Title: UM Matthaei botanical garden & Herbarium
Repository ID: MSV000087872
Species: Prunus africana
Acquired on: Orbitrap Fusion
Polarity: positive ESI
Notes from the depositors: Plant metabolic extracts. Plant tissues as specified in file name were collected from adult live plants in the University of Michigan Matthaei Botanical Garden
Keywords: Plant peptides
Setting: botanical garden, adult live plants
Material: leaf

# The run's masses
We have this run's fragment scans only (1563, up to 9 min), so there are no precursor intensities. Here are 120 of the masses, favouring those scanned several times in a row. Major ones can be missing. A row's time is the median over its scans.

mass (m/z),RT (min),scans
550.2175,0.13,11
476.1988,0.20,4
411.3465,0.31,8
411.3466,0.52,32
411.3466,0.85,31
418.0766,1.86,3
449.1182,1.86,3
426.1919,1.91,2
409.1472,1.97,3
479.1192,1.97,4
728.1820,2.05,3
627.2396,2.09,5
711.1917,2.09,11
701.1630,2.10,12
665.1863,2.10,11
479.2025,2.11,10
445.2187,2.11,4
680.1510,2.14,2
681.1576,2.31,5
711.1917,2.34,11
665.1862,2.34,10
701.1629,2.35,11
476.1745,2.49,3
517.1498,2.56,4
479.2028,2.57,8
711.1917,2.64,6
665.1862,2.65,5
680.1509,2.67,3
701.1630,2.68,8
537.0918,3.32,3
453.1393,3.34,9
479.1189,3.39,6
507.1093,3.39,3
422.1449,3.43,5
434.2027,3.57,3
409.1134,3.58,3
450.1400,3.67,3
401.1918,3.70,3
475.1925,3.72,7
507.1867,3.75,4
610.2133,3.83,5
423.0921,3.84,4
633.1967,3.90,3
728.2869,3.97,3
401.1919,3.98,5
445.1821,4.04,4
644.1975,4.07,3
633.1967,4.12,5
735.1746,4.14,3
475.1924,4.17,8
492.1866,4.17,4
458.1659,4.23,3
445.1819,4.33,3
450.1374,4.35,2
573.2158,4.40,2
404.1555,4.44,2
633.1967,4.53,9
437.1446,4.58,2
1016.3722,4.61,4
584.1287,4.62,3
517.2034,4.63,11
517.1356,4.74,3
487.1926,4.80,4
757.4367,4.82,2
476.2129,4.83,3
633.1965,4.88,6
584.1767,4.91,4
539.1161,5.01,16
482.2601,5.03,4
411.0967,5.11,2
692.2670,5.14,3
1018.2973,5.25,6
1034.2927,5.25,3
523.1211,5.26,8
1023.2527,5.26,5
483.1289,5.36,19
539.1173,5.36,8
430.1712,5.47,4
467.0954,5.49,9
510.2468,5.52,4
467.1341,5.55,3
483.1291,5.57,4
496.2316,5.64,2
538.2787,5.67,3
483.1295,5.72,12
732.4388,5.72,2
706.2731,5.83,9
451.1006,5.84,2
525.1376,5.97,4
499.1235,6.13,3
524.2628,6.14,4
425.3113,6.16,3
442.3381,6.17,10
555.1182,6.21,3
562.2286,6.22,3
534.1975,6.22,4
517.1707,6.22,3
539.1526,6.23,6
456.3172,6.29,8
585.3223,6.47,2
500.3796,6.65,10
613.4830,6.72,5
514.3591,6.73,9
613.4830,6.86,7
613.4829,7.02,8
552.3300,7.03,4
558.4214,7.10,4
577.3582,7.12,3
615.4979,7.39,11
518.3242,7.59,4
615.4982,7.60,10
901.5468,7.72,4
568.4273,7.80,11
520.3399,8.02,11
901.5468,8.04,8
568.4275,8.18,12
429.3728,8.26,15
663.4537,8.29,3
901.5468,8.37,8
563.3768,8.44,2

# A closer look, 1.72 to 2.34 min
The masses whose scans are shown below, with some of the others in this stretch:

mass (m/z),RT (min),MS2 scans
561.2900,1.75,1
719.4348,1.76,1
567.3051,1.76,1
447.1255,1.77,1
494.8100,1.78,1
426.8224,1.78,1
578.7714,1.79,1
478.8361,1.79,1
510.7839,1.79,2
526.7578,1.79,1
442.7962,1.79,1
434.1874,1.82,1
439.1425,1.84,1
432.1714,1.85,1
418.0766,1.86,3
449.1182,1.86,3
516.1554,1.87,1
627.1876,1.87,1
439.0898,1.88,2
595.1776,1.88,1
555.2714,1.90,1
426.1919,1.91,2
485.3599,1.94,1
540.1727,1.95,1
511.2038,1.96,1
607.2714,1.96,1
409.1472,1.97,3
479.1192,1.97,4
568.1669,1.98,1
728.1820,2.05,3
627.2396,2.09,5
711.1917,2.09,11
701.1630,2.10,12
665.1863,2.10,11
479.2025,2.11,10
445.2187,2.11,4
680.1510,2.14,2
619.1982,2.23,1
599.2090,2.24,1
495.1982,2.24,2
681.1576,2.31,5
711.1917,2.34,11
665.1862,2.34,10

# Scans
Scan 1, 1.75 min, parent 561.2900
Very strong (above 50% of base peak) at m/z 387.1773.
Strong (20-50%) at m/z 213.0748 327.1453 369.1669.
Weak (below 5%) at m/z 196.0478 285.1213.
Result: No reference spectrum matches. Candidate ion formulas, none certain: C26H42N4NaO8+, score 0.11.

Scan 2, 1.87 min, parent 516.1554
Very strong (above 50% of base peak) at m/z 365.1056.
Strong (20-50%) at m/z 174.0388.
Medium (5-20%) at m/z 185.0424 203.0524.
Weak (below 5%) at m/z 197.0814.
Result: Best formula C17H24F3N5O10 as [M+H]+; not identified further.
Annotated peaks:
- m/z 174.0388 C4H6N4O4+•
- m/z 185.0424 C6H8F3O3+

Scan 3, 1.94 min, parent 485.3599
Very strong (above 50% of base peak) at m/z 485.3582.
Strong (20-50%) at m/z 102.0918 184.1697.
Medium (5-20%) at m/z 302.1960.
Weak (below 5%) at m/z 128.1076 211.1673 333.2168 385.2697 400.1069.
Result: Likely formula C26H48N2O6 ([M+H]+, ion C26H49N2O6+). Estimated probability 0.99. Class: Piperidines.
Annotated peaks:
- m/z 102.0918 C5H12NO+
- m/z 128.1076 C7H14NO+
- m/z 184.1697 C11H22NO+
- m/z 302.1960 C15H28NO5+
- m/z 385.2697 C20H37N2O5+
- m/z 485.3582 precursor
Possible structures for C26H48N2O6 [M+H]+ (probability):
- CC1(C)CC(OC(=O)CCC(=O)OC2CC(C)(C)N(CCO)C(C)(C)C2)CC(C)(C)N1CCO (49%)
- CCON1C(C)(C)CC(OC(=O)CCC(=O)OC2CC(C)(C)N(OCC)C(C)(C)C2)CC1(C)C (5%)
- none of these (46%)

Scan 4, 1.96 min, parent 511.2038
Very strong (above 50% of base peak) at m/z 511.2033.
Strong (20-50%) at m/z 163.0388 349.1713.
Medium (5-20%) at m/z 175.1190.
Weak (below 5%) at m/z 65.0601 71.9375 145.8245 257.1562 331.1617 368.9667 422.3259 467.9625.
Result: Likely formula C22H30N4O10 ([M+H]+, ion C22H31N4O10+). Estimated probability 0.98. Class: Carboxylic acids and derivatives.
Annotated peaks:
- m/z 163.0388 C9H7O3+
- m/z 175.1190 C6H15N4O2+
- m/z 331.1617 C13H23N4O6+
- m/z 511.2033 precursor
Possible structures for C22H30N4O10 [M+H]+ (probability):
- N=C(N)NCCCC(NC(=O)C1(O)CC(O)C(O)C(OC(=O)C=Cc2ccc(O)c(O)c2)C1)C(=O)O (in silico) (13%)
- N=C(N)NCCCC(NC(=O)C1(O)CC(O)C(OC(=O)C=Cc2ccc(O)c(O)c2)C(O)C1)C(=O)O (in silico) (5%)
- none of these (82%)

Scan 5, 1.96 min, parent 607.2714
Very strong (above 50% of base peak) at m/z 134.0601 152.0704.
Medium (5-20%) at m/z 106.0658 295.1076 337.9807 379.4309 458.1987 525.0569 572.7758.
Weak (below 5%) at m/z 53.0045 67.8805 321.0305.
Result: Best ion formula, uncertain: C26H43N2O14+. This ion alone may not settle the call. Estimated probability 0.52.
Annotated peaks:
- m/z 106.0658 C7H8N+
- m/z 134.0601 C8H8NO+
- m/z 152.0704 C8H10NO2+
- m/z 295.1076 C17H15N2O3+

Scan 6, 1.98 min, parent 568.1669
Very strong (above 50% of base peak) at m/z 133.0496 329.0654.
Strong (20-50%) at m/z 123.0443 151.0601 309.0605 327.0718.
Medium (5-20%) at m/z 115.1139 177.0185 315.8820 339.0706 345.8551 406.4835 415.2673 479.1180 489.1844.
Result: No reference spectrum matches. Formula: undetermined. By mass alone: 151.0601 C5H11O5+, 133.0496 C5H9O4+, 123.0443 C7H7O2+.

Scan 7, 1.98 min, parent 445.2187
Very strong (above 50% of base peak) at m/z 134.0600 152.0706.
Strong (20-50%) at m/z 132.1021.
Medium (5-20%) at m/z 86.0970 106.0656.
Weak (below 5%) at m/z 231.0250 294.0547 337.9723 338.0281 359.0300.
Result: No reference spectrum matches. Candidate ion formulas, none certain: C20H33N2O9+, score 0.33. By mass alone: 152.0706 C8H10NO2+, 134.0600 C8H8NO+, 132.1021 C6H14NO2+, 106.0656 C7H8N+, 86.0970 C5H12N+.

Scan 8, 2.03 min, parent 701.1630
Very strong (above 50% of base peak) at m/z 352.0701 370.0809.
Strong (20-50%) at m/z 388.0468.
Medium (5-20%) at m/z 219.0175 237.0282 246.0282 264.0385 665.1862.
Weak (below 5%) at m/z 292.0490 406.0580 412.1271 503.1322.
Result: Level 4: C27H30ClFN6O13 | [M+H]+.
Annotated peaks:
- m/z 665.1862 C27H30FN6O13+

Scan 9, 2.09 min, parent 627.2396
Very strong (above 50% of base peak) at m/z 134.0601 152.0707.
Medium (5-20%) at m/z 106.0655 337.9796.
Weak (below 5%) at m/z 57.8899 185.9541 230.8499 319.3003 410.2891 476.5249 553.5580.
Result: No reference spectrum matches. Formula: undetermined. By mass alone: 152.0707 C8H10NO2+, 134.0601 C8H8NO+, 106.0655 C7H8N+.

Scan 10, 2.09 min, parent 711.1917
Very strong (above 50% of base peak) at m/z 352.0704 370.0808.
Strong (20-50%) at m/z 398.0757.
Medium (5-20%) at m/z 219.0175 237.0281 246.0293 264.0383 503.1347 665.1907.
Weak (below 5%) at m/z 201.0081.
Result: The ion is C35H35O16+. This scan alone may not settle the call.

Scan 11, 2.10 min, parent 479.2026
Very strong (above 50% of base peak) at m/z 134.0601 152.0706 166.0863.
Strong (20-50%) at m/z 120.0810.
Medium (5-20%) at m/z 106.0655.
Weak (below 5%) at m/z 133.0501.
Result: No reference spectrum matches. Candidate ion formulas, none certain: C23H31N2O9+, score 0.83. Under C23H31N2O9+: fragment formulas: 166.0863 C9H12NO2+, 152.0706 C8H10NO2+, 134.0601 C8H8NO+, 120.0810 C8H10N+, 106.0655 C7H8N+.

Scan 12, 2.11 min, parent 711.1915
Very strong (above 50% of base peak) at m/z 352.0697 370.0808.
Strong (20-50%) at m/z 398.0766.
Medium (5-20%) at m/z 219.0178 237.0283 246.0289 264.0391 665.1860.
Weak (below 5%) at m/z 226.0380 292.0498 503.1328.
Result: Best ion formula, uncertain: C35H35O16+. This scan alone may not settle the call.

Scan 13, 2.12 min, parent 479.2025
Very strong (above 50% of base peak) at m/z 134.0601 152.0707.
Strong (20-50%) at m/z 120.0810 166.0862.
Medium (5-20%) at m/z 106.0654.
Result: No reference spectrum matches. Candidate ion formulas, none certain: C23H31N2O9+, score 0.78. Under C23H31N2O9+: fragments: 166.0862 C9H12NO2+, 152.0707 C8H10NO2+, 134.0601 C8H8NO+, 120.0810 C8H10N+, 106.0654 C7H8N+.

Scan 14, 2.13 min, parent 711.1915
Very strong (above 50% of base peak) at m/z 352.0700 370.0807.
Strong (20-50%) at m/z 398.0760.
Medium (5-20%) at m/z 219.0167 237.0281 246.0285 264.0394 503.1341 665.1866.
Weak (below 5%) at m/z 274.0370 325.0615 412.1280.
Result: Best ion formula, uncertain: C35H35O16+. This scan alone may not settle the call.

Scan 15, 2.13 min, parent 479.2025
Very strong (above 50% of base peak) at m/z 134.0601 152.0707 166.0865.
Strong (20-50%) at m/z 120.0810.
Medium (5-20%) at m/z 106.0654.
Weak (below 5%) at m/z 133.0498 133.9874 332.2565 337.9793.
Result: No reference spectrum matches. Candidate ion formulas, none certain: C23H31N2O9+, score 0.74. Under C23H31N2O9+: fragment formulas: 166.0865 C9H12NO2+, 152.0707 C8H10NO2+, 134.0601 C8H8NO+, 120.0810 C8H10N+, 106.0654 C7H8N+.

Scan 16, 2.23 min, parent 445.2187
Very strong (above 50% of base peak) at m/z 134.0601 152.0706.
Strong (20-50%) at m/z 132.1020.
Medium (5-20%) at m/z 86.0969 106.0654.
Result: Best ion formula, uncertain: C20H33N2O9+. This ion alone may not settle the call. Estimated probability 0.80.
Annotated peaks:
- m/z 86.0969 C5H12N+
- m/z 106.0654 C7H8N+
- m/z 132.1020 C6H14NO2+
- m/z 134.0601 C8H8NO+
- m/z 152.0706 C8H10NO2+

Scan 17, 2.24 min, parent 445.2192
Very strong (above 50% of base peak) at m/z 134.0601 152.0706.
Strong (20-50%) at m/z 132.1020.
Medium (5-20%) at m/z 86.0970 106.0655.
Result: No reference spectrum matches. Candidate ion formulas, none certain: C21H37N2O4S2+, score 0.15. By mass alone: 152.0706 C8H10NO2+, 132.1020 C6H14NO2+, 106.0655 C7H8N+, 86.0970 C5H12N+.

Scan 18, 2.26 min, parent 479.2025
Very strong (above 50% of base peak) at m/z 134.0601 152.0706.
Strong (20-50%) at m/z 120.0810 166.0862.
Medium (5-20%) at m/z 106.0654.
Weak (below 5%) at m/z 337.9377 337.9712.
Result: Best ion formula, uncertain: C23H31N2O9+. This ion alone may not settle the call. Estimated probability 0.57.
Annotated peaks:
- m/z 106.0654 C7H8N+
- m/z 120.0810 C8H10N+
- m/z 134.0601 C8H8NO+
- m/z 152.0706 C8H10NO2+
- m/z 166.0862 C9H12NO2+

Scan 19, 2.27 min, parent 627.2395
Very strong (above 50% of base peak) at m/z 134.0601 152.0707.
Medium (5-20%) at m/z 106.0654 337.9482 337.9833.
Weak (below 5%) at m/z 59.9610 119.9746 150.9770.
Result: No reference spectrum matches. Formula: undetermined. By mass alone: 152.0707 C8H10NO2+, 106.0654 C7H8N+.

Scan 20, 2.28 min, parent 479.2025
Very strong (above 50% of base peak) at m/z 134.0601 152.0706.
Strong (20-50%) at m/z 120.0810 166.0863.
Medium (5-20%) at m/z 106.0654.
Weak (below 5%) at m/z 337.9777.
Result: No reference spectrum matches. Candidate ion formulas, none certain: C23H31N2O9+, score 0.74. Under C23H31N2O9+: peaks explained: 166.0863 C9H12NO2+, 152.0706 C8H10NO2+, 134.0601 C8H8NO+, 120.0810 C8H10N+, 106.0654 C7H8N+.

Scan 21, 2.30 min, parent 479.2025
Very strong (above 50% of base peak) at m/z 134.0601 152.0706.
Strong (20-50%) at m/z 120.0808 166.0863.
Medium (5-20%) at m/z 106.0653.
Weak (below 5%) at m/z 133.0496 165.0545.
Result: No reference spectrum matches. Candidate ion formulas, none certain: C23H31N2O9+, score 0.77. Under C23H31N2O9+: assigned ions: 166.0863 C9H12NO2+, 152.0706 C8H10NO2+, 134.0601 C8H8NO+, 120.0808 C8H10N+, 106.0653 C7H8N+.

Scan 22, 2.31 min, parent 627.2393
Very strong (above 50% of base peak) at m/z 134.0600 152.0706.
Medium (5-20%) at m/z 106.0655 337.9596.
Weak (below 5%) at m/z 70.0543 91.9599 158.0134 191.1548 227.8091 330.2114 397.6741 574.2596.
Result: Best ion formula, uncertain: C28H39N2O14+. This ion alone may not settle the call. Estimated probability 0.55.
Annotated peaks:
- m/z 106.0655 C7H8N+
- m/z 134.0600 C8H8NO+
- m/z 152.0706 C8H10NO2+

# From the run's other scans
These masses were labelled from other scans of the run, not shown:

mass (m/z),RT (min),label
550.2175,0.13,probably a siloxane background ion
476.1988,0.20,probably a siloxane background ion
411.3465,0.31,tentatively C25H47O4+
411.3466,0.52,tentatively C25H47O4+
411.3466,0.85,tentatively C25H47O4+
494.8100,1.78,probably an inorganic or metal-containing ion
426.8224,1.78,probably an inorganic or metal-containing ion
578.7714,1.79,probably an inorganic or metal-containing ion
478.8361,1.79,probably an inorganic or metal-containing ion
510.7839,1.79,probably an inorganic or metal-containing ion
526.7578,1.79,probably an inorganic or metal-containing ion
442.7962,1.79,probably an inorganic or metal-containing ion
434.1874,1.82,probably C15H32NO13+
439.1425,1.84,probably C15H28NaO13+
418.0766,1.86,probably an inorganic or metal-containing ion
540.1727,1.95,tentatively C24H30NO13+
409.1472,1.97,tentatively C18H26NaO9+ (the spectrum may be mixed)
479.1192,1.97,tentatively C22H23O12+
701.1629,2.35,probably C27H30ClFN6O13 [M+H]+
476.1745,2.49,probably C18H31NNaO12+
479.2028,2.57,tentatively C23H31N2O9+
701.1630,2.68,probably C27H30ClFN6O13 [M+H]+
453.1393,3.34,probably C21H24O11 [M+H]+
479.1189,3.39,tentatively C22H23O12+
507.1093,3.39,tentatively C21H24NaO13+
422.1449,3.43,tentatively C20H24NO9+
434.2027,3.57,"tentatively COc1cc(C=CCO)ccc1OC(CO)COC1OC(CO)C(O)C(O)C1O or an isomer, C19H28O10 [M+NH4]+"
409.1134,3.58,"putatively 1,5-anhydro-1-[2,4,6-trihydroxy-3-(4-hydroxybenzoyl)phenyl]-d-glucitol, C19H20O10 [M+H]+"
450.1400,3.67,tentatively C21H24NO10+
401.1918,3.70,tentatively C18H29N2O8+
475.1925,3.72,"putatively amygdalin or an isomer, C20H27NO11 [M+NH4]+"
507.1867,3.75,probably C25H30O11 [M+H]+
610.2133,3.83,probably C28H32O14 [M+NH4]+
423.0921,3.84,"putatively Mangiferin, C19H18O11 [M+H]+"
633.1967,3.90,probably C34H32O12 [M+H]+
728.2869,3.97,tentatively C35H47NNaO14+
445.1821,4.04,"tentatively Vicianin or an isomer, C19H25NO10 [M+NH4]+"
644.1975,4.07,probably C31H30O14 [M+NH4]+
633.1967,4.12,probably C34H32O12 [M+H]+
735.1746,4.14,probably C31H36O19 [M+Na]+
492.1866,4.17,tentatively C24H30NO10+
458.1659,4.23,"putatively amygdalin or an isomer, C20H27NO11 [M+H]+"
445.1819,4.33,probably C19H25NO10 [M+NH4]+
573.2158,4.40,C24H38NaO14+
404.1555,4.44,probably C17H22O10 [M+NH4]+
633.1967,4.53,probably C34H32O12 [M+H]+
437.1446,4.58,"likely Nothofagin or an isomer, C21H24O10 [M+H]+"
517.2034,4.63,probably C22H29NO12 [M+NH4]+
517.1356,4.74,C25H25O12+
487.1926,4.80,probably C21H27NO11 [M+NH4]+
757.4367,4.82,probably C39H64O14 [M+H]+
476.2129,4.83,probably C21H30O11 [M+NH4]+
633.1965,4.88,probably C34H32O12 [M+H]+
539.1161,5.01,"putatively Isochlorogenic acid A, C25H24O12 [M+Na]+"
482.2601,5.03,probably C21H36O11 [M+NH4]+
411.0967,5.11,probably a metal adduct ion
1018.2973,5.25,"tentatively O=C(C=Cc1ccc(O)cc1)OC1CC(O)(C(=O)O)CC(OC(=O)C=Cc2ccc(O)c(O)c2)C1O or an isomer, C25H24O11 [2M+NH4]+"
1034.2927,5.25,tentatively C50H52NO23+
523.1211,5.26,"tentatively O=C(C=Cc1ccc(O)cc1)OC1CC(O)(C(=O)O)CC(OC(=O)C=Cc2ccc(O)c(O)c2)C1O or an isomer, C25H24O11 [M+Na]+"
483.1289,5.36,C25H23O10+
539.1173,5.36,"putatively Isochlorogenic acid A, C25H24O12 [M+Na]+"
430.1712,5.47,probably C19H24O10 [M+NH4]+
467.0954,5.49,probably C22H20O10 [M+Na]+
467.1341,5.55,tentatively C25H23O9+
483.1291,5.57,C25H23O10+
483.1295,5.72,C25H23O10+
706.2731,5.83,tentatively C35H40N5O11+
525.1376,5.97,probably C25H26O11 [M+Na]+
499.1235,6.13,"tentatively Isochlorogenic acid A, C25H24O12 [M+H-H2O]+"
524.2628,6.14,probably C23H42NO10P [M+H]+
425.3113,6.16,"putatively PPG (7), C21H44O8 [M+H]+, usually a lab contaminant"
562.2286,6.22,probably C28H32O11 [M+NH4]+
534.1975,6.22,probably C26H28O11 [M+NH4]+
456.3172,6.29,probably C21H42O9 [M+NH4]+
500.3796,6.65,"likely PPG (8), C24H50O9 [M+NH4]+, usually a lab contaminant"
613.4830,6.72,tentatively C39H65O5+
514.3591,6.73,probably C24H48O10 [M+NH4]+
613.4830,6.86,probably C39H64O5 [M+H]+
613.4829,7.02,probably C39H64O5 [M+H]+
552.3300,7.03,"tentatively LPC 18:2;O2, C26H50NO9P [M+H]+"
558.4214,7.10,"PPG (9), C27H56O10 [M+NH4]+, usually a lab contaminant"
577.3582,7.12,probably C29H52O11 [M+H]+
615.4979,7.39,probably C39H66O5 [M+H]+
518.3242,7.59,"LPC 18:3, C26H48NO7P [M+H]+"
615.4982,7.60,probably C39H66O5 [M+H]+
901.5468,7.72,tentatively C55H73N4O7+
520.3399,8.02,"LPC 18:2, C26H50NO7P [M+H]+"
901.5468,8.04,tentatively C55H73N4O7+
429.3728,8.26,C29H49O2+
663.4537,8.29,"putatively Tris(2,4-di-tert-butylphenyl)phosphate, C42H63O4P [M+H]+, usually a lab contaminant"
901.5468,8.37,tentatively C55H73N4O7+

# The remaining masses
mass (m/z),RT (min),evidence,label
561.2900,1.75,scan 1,unassigned
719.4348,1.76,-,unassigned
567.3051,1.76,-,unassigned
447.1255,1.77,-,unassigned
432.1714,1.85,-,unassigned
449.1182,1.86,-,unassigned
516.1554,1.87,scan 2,probably C17H24F3N5O10 [M+H]+
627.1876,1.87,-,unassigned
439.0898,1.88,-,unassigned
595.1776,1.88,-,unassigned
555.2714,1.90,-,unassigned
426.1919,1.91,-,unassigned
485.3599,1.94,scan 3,probably C26H48N2O6 [M+H]+
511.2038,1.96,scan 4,probably C22H30N4O10 [M+H]+
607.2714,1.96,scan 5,tentatively C26H43N2O14+
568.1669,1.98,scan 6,unassigned
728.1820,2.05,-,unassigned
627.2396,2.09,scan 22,tentatively C28H39N2O14+
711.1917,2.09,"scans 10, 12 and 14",probably C35H35O16+
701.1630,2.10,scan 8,probably C27H30ClFN6O13 [M+H]+
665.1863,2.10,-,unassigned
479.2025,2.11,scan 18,tentatively C23H31N2O9+
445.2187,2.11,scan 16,tentatively C20H33N2O9+
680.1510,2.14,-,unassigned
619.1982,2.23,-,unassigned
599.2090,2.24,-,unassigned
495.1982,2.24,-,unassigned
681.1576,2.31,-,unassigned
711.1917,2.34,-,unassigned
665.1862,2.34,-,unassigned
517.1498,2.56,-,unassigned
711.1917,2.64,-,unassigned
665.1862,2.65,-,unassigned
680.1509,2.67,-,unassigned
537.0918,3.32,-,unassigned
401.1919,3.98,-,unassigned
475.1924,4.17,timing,probably [M+NH4]+ of the molecule that gives 458.1659 (putatively amygdalin or an isomer)
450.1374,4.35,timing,probably [M+Na]+ of the molecule that gives 445.1819 (C19H25NO10)
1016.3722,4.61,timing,probably [2M+NH4]+ of the molecule that gives 517.2034 (C22H29NO12)
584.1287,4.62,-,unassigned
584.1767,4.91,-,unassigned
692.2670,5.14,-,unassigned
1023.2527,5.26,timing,probably [2M+Na]+ of the molecule that gives 523.1211 (C25H24O11)
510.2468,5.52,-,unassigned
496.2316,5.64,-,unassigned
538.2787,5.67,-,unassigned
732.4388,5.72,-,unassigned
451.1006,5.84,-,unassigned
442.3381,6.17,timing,"probably [M+NH4]+ of the molecule that gives 425.3113 (putatively PPG (7)), usually a lab contaminant"
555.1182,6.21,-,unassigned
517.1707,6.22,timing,probably [M+H]+ of the molecule that gives 534.1975 (C26H28O11)
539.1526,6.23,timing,probably [M+Na]+ of the molecule that gives 534.1975 (C26H28O11)
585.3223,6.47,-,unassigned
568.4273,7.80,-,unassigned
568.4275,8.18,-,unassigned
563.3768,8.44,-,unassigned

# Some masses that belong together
- At 4.23 min, 2 masses probably come from one molecule, putatively amygdalin or an isomer (C20H27NO11): 458.1659 [M+H]+ and 475.1924 [M+NH4]+.
- At 4.33 min, 2 masses probably come from one molecule, C19H25NO10: 445.1819 [M+NH4]+ and 450.1374 [M+Na]+.
- At 4.63 min, 2 masses probably come from one molecule, C22H29NO12: 517.2034 [M+NH4]+ and 1016.3722 [2M+NH4]+.
- At 5.26 min, 2 masses probably come from one molecule, tentatively O=C(C=Cc1ccc(O)cc1)OC1CC(O)(C(=O)O)CC(OC(=O)C=Cc2ccc(O)c(O)c2)C1O or an isomer (C25H24O11): 523.1211 [M+Na]+ and 1023.2527 [2M+Na]+.
- At 6.16 min, 2 masses probably come from one molecule, putatively PPG (7) (C21H44O8), usually a lab contaminant: 425.3113 [M+H]+ and 442.3381 [M+NH4]+.
- At 6.22 min, 3 masses probably come from one molecule, C26H28O11: 534.1975 [M+NH4]+, 517.1707 [M+H]+ and 539.1526 [M+Na]+.